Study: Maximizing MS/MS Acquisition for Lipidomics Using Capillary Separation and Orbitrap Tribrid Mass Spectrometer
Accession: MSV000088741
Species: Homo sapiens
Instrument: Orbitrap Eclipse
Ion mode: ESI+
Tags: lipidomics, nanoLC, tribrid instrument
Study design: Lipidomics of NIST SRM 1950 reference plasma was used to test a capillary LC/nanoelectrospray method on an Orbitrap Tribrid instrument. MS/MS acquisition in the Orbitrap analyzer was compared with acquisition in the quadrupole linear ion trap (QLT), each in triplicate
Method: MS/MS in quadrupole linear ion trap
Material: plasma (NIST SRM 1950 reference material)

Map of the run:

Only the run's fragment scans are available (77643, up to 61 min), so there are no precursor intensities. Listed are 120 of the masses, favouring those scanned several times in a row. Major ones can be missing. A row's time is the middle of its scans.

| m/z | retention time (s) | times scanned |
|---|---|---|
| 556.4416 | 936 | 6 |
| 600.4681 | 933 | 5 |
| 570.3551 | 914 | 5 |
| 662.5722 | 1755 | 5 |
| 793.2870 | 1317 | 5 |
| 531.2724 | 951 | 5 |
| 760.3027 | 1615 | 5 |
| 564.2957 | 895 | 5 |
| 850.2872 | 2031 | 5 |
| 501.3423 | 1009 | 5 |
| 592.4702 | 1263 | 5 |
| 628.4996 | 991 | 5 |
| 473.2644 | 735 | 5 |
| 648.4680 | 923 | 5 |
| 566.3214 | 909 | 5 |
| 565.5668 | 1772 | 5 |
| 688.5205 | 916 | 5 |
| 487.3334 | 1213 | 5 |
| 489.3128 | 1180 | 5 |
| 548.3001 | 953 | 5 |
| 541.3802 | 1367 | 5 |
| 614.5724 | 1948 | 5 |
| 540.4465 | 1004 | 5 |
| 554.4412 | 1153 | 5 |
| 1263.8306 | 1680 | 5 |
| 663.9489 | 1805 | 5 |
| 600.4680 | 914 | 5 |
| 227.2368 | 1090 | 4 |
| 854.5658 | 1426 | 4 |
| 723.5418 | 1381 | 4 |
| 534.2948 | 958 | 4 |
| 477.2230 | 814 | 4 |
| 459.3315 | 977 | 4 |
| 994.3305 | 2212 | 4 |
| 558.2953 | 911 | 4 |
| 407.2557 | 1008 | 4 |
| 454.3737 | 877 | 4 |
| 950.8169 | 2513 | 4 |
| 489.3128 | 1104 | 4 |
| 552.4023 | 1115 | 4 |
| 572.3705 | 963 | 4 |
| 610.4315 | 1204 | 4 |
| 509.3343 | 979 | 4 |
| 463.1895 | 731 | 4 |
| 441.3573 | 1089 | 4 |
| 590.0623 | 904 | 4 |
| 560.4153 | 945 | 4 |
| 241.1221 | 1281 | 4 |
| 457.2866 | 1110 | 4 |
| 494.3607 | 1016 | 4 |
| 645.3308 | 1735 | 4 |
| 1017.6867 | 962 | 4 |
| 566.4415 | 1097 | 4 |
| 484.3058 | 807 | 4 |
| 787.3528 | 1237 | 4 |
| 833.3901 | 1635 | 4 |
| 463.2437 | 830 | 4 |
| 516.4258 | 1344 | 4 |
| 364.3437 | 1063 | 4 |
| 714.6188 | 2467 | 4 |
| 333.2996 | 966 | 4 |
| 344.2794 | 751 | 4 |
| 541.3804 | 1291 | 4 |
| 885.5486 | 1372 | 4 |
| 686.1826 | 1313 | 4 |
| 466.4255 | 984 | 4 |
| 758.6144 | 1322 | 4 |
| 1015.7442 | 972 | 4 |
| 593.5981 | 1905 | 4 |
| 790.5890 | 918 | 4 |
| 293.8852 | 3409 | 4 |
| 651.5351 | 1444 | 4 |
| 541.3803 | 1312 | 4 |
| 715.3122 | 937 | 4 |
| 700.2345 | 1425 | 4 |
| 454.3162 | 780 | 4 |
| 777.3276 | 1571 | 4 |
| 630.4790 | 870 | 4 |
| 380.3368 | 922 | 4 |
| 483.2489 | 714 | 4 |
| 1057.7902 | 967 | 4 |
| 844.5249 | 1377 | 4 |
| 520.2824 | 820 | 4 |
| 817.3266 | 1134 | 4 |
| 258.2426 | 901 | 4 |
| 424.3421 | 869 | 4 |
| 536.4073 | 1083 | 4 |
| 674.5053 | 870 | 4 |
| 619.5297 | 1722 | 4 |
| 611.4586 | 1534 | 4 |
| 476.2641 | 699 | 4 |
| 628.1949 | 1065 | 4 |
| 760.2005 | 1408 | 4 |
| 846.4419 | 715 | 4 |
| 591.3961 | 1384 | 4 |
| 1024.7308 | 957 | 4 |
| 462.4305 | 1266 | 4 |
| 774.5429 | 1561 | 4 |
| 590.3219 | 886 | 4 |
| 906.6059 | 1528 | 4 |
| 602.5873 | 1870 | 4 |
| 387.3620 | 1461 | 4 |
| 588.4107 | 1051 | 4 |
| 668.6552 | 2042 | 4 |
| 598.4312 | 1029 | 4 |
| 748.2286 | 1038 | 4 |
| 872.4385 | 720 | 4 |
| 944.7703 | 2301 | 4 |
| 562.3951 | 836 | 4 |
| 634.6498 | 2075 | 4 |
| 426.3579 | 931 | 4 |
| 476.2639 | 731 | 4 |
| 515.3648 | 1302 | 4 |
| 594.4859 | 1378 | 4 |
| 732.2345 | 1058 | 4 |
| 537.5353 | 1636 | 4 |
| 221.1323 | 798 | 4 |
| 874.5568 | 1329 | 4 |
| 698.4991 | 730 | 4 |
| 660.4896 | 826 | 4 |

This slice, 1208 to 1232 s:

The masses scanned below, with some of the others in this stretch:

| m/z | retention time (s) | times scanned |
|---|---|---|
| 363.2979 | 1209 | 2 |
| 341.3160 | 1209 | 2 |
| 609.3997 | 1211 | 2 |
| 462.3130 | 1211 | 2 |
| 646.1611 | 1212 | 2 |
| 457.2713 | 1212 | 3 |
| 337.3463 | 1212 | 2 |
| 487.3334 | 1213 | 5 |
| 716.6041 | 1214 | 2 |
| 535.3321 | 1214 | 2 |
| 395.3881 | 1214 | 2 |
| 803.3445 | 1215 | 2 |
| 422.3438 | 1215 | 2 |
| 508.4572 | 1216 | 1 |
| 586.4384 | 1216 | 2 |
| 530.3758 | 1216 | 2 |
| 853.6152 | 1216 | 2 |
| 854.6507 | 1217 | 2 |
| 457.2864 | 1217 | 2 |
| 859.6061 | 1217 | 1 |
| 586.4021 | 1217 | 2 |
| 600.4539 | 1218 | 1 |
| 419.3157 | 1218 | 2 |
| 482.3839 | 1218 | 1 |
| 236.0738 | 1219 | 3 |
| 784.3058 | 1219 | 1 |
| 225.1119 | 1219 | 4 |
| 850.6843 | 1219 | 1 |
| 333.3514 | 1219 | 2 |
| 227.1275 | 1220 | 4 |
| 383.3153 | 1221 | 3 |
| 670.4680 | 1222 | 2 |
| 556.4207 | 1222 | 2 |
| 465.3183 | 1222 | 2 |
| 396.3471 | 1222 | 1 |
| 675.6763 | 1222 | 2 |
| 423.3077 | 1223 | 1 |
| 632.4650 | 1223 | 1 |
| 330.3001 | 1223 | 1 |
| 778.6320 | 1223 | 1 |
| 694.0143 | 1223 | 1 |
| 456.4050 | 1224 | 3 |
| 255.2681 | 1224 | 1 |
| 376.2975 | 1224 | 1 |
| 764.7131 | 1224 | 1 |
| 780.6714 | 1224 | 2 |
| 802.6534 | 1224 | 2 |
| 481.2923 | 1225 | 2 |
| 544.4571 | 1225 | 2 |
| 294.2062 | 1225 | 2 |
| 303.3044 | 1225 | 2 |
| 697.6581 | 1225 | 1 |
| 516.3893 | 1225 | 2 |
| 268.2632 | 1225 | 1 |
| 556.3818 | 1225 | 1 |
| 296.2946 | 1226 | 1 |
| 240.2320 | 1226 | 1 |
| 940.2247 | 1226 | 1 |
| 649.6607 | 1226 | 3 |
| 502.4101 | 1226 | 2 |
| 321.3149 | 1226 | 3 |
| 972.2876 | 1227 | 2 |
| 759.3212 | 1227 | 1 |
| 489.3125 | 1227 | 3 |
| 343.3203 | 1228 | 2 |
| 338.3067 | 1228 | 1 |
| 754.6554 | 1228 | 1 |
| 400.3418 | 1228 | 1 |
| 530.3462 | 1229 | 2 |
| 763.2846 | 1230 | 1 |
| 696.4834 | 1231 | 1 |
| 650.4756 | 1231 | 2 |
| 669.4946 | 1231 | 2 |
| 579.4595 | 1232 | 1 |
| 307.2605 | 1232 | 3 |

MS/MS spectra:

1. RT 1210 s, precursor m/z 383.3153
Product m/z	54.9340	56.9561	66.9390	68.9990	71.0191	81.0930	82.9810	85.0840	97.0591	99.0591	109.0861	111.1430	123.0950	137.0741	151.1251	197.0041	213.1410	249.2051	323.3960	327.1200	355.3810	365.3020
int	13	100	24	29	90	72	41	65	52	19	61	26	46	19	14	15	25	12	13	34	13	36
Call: Ion formula C23H43O4+; adduct and structure open. A better scan would help confirm this. Some main peaks are unassigned, so the spectrum may be mixed.

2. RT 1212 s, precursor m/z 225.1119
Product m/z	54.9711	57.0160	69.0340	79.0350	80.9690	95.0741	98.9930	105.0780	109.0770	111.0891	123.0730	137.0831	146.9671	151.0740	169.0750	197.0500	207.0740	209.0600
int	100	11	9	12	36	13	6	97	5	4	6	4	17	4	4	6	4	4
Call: Ion formula C12H17O4+; adduct and structure open. A better scan would help confirm this.

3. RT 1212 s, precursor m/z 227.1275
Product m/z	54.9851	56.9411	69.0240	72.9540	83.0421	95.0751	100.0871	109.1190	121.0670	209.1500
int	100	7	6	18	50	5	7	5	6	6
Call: Ion formula C12H19O4+; adduct and structure open. A better scan would help confirm this. Some main peaks are unassigned, so the spectrum may be mixed.

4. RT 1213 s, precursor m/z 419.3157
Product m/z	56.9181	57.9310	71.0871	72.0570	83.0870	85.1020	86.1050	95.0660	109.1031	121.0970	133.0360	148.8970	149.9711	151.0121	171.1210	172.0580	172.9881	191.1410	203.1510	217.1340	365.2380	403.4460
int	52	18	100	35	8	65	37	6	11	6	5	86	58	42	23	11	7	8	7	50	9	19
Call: Ion formula C26H43O4+; adduct and structure open. A better scan would help confirm this. Some main peaks are unassigned, so the spectrum may be mixed.

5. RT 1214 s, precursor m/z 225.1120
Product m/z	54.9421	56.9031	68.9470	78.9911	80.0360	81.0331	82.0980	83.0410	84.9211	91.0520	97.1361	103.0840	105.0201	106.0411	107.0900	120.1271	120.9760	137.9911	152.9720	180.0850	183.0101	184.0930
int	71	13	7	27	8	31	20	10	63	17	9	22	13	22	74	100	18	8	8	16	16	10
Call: Ion formula C12H17O4+; adduct and structure open. A better scan would help confirm this. Some main peaks are unassigned, so the spectrum may be mixed.

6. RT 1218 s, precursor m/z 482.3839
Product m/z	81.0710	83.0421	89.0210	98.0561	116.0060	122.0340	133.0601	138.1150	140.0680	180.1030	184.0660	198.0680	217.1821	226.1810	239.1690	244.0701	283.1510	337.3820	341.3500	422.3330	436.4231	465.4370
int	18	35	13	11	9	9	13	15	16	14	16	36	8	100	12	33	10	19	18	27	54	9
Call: Ion formula probably C28H52NO5+. Another ion of the same compound would help confirm this.

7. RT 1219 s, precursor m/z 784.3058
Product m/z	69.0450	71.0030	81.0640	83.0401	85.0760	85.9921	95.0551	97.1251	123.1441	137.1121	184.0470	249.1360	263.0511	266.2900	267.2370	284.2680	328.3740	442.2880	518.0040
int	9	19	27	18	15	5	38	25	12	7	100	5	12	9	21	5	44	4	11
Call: No formula scored well. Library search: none.

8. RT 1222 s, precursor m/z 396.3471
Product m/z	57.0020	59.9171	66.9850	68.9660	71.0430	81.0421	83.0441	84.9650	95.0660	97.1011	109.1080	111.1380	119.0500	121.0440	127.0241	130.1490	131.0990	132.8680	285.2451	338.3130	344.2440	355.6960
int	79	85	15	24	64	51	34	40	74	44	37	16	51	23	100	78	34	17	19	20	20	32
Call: No formula scored well. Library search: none.

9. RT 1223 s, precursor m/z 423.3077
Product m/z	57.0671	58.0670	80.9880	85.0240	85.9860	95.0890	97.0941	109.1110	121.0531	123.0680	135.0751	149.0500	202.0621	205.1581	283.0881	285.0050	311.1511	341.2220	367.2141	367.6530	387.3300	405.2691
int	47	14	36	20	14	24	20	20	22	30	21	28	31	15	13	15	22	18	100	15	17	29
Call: Mass differences fit HCl to 387.3300. No formula scored well. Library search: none.

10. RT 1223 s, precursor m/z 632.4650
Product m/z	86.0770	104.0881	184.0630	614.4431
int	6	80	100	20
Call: Ion formula probably C34H67NO7P+. Another ion of the same compound would help confirm this.

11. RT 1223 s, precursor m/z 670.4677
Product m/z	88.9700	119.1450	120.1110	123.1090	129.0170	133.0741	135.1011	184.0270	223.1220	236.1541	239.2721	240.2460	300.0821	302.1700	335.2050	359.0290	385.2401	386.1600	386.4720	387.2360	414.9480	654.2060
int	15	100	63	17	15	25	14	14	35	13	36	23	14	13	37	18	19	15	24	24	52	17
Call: Ion formula probably C40H64NO7+. A better scan would help confirm this. Some main peaks are unassigned, so the spectrum may be mixed.

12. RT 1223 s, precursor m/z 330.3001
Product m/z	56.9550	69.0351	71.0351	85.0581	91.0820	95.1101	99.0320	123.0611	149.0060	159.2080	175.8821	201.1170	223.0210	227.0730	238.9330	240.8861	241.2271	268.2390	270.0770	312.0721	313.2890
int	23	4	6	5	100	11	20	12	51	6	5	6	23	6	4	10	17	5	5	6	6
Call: Ion formula probably C19H40NO3+.

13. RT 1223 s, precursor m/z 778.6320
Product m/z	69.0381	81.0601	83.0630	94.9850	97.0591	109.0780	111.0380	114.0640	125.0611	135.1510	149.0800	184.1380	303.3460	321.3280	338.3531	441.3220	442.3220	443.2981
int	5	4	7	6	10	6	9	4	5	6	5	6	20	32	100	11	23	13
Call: A weak lead: PA 40:0, C43H85O8P, [M+NH4]+.
Assigned peaks: m/z 149.0800 C6H13O4+

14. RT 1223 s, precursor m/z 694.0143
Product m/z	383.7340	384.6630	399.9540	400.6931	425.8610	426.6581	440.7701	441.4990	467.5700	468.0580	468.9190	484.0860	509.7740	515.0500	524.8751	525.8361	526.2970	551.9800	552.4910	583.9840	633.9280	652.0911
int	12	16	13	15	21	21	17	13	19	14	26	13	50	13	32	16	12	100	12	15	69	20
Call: Likely inorganic or metal-containing ion.

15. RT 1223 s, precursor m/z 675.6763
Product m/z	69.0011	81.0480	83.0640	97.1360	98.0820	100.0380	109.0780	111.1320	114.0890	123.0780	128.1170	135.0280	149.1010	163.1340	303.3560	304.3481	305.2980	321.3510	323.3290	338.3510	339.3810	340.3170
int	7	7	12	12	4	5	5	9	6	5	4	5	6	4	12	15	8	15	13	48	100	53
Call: Ion formula C44H87N2O2+; adduct and structure open. A better scan would help confirm this. Some main peaks are unassigned, so the spectrum may be mixed.

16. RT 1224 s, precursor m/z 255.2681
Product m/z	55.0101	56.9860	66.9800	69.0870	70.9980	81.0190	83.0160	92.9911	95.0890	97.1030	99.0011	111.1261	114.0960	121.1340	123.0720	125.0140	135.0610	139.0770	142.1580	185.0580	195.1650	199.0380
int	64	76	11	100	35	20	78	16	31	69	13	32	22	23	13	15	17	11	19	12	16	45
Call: Ion formula C17H35O+; adduct and structure open. A better scan would help confirm this. Some main peaks are unassigned, so the spectrum may be mixed.

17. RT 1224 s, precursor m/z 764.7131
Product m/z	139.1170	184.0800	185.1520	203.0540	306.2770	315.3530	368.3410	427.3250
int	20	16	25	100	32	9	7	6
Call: Ion formula probably C48H94NO5+. Some main peaks are unassigned, so the spectrum may be mixed.

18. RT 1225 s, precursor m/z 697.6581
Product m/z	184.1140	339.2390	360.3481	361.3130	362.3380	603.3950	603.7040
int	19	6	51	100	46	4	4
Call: Ion formula C44H86N2NaO2+; adduct and structure open. Another ion of the same compound would help confirm this.

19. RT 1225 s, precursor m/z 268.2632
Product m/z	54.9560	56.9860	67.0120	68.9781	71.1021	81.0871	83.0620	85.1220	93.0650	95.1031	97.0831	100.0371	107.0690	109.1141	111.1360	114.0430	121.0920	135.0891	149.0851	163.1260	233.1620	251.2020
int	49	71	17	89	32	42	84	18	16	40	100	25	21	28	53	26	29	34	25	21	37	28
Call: Ion formula C17H34NO+; adduct and structure open. A better scan would help confirm this. Some main peaks are unassigned, so the spectrum may be mixed.

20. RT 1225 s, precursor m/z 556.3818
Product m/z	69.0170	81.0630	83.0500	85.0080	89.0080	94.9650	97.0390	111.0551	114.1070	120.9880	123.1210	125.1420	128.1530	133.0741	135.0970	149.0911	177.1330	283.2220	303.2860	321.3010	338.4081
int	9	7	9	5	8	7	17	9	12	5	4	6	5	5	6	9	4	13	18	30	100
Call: No formula scored well. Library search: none.

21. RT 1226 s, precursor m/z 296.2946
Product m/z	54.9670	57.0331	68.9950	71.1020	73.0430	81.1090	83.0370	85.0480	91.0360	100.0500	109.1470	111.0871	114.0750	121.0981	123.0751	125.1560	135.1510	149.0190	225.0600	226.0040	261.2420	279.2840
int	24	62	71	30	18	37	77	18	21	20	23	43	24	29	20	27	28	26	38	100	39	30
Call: No formula scored well. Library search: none.

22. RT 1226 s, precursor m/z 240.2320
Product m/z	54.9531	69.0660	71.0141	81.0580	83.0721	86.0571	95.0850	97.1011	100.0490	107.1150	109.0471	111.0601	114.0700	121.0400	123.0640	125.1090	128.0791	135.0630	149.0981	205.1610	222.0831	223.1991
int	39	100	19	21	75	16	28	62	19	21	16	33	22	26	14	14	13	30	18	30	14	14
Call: Ion formula probably C15H30NO+. Some main peaks are unassigned, so the spectrum may be mixed.

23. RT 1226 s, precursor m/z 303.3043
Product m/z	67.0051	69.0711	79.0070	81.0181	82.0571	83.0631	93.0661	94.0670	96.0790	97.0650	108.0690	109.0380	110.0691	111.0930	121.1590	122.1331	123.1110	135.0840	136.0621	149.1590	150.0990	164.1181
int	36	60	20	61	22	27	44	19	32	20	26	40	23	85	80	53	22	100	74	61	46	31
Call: Ion formula C22H39+; adduct and structure open. A better scan would help confirm this. Some main peaks are unassigned, so the spectrum may be mixed.

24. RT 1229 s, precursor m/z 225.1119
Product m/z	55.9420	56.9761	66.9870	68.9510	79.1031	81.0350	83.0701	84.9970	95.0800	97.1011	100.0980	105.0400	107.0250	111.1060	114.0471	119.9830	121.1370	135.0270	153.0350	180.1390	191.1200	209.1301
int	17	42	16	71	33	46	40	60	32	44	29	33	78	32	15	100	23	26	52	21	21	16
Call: Ion formula C12H17O4+; adduct and structure open. A better scan would help confirm this. Some main peaks are unassigned, so the spectrum may be mixed.

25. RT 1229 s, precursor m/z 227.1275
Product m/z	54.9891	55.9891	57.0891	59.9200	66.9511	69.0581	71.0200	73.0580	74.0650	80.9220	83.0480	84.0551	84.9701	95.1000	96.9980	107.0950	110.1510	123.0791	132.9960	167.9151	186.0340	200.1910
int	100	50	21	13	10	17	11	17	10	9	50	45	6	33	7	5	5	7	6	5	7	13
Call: Ion formula C12H19O4+; adduct and structure open. A better scan would help confirm this. Some main peaks are unassigned, so the spectrum may be mixed.

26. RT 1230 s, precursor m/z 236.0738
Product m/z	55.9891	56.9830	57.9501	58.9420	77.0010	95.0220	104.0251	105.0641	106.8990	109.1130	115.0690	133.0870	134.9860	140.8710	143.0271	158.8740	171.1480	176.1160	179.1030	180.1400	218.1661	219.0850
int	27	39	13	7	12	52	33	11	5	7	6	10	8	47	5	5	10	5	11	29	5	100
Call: Ion formula probably C12H14NO2S+. A better scan would help confirm this. Some main peaks are unassigned, so the spectrum may be mixed.

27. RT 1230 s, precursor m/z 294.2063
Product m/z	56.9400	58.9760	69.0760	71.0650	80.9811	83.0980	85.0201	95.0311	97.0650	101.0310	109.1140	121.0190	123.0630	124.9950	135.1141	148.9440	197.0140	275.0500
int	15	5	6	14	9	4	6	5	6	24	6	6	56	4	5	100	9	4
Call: Ion formula probably C17H28NO3+. Some main peaks are unassigned, so the spectrum may be mixed.

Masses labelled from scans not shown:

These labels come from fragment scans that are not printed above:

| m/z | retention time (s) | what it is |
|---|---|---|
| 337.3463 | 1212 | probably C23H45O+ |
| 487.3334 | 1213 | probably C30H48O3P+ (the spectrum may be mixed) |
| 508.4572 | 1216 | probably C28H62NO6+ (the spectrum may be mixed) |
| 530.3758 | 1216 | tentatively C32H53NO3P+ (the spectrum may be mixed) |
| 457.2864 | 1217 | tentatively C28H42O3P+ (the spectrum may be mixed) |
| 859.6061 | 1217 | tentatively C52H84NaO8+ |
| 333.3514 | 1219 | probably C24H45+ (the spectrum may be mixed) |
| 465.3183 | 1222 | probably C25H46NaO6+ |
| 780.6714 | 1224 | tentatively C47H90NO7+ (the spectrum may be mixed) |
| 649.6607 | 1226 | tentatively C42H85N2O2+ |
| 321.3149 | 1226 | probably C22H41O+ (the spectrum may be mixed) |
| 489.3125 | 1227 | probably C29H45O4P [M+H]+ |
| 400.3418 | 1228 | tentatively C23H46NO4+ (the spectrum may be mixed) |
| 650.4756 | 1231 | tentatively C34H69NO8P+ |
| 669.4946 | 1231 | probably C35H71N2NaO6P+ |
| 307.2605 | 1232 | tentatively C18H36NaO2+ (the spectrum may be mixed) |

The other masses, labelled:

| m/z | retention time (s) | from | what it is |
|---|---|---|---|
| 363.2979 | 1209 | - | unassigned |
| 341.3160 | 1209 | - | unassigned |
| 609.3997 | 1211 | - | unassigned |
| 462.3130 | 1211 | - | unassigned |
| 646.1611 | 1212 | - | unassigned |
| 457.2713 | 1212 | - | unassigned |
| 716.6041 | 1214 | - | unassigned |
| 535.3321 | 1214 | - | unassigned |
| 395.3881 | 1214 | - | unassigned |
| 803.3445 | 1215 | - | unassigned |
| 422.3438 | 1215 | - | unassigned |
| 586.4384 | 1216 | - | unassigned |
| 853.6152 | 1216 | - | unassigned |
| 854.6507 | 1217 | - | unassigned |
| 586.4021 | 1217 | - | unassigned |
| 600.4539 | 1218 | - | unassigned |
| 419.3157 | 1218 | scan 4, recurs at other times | probably C26H43O4+ (the spectrum may be mixed) (perhaps background, or a peak's tail) |
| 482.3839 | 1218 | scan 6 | tentatively C28H52NO5+ |
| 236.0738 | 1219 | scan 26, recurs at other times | tentatively C12H14NO2S+ (the spectrum may be mixed) (perhaps background, or a peak's tail) |
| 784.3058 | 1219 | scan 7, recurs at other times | unassigned (perhaps background, or a peak's tail) |
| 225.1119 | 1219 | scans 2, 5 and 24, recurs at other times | probably C12H17O4+ (perhaps background, or a peak's tail) |
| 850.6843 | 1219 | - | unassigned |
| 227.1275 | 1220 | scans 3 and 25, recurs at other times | probably C12H19O4+ (the spectrum may be mixed) (perhaps background, or a peak's tail) |
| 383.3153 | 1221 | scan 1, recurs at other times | probably C23H43O4+ (the spectrum may be mixed) (perhaps background, or a peak's tail) |
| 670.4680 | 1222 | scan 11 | tentatively C40H64NO7+ (the spectrum may be mixed) |
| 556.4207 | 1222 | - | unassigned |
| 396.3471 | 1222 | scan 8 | unassigned |
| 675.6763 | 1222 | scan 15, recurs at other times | probably C44H87N2O2+ (the spectrum may be mixed) (perhaps background, or a peak's tail) |
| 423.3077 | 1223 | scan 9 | unassigned |
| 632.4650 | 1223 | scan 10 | tentatively C34H67NO7P+ |
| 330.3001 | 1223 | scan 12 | tentatively C19H40NO3+ |
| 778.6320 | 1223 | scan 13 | tentatively PA 40:0, C43H85O8P [M+NH4]+ |
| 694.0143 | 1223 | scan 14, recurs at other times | probably an inorganic or metal-containing ion (perhaps background, or a peak's tail) |
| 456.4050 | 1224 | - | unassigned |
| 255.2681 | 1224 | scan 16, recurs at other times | probably C17H35O+ (the spectrum may be mixed) (perhaps background, or a peak's tail) |
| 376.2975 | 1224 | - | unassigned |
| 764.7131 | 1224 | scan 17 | tentatively C48H94NO5+ (the spectrum may be mixed) |
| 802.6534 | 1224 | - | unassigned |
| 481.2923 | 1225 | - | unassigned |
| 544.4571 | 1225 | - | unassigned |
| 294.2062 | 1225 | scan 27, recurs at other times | tentatively C17H28NO3+ (the spectrum may be mixed) (perhaps background, or a peak's tail) |
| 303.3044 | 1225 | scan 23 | probably C22H39+ (the spectrum may be mixed) |
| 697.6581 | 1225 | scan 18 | probably C44H86N2NaO2+ |
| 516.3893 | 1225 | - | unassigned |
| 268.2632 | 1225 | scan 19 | probably C17H34NO+ (the spectrum may be mixed) |
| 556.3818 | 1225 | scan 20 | unassigned |
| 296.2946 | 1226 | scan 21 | unassigned |
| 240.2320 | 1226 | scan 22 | tentatively C15H30NO+ (the spectrum may be mixed) |
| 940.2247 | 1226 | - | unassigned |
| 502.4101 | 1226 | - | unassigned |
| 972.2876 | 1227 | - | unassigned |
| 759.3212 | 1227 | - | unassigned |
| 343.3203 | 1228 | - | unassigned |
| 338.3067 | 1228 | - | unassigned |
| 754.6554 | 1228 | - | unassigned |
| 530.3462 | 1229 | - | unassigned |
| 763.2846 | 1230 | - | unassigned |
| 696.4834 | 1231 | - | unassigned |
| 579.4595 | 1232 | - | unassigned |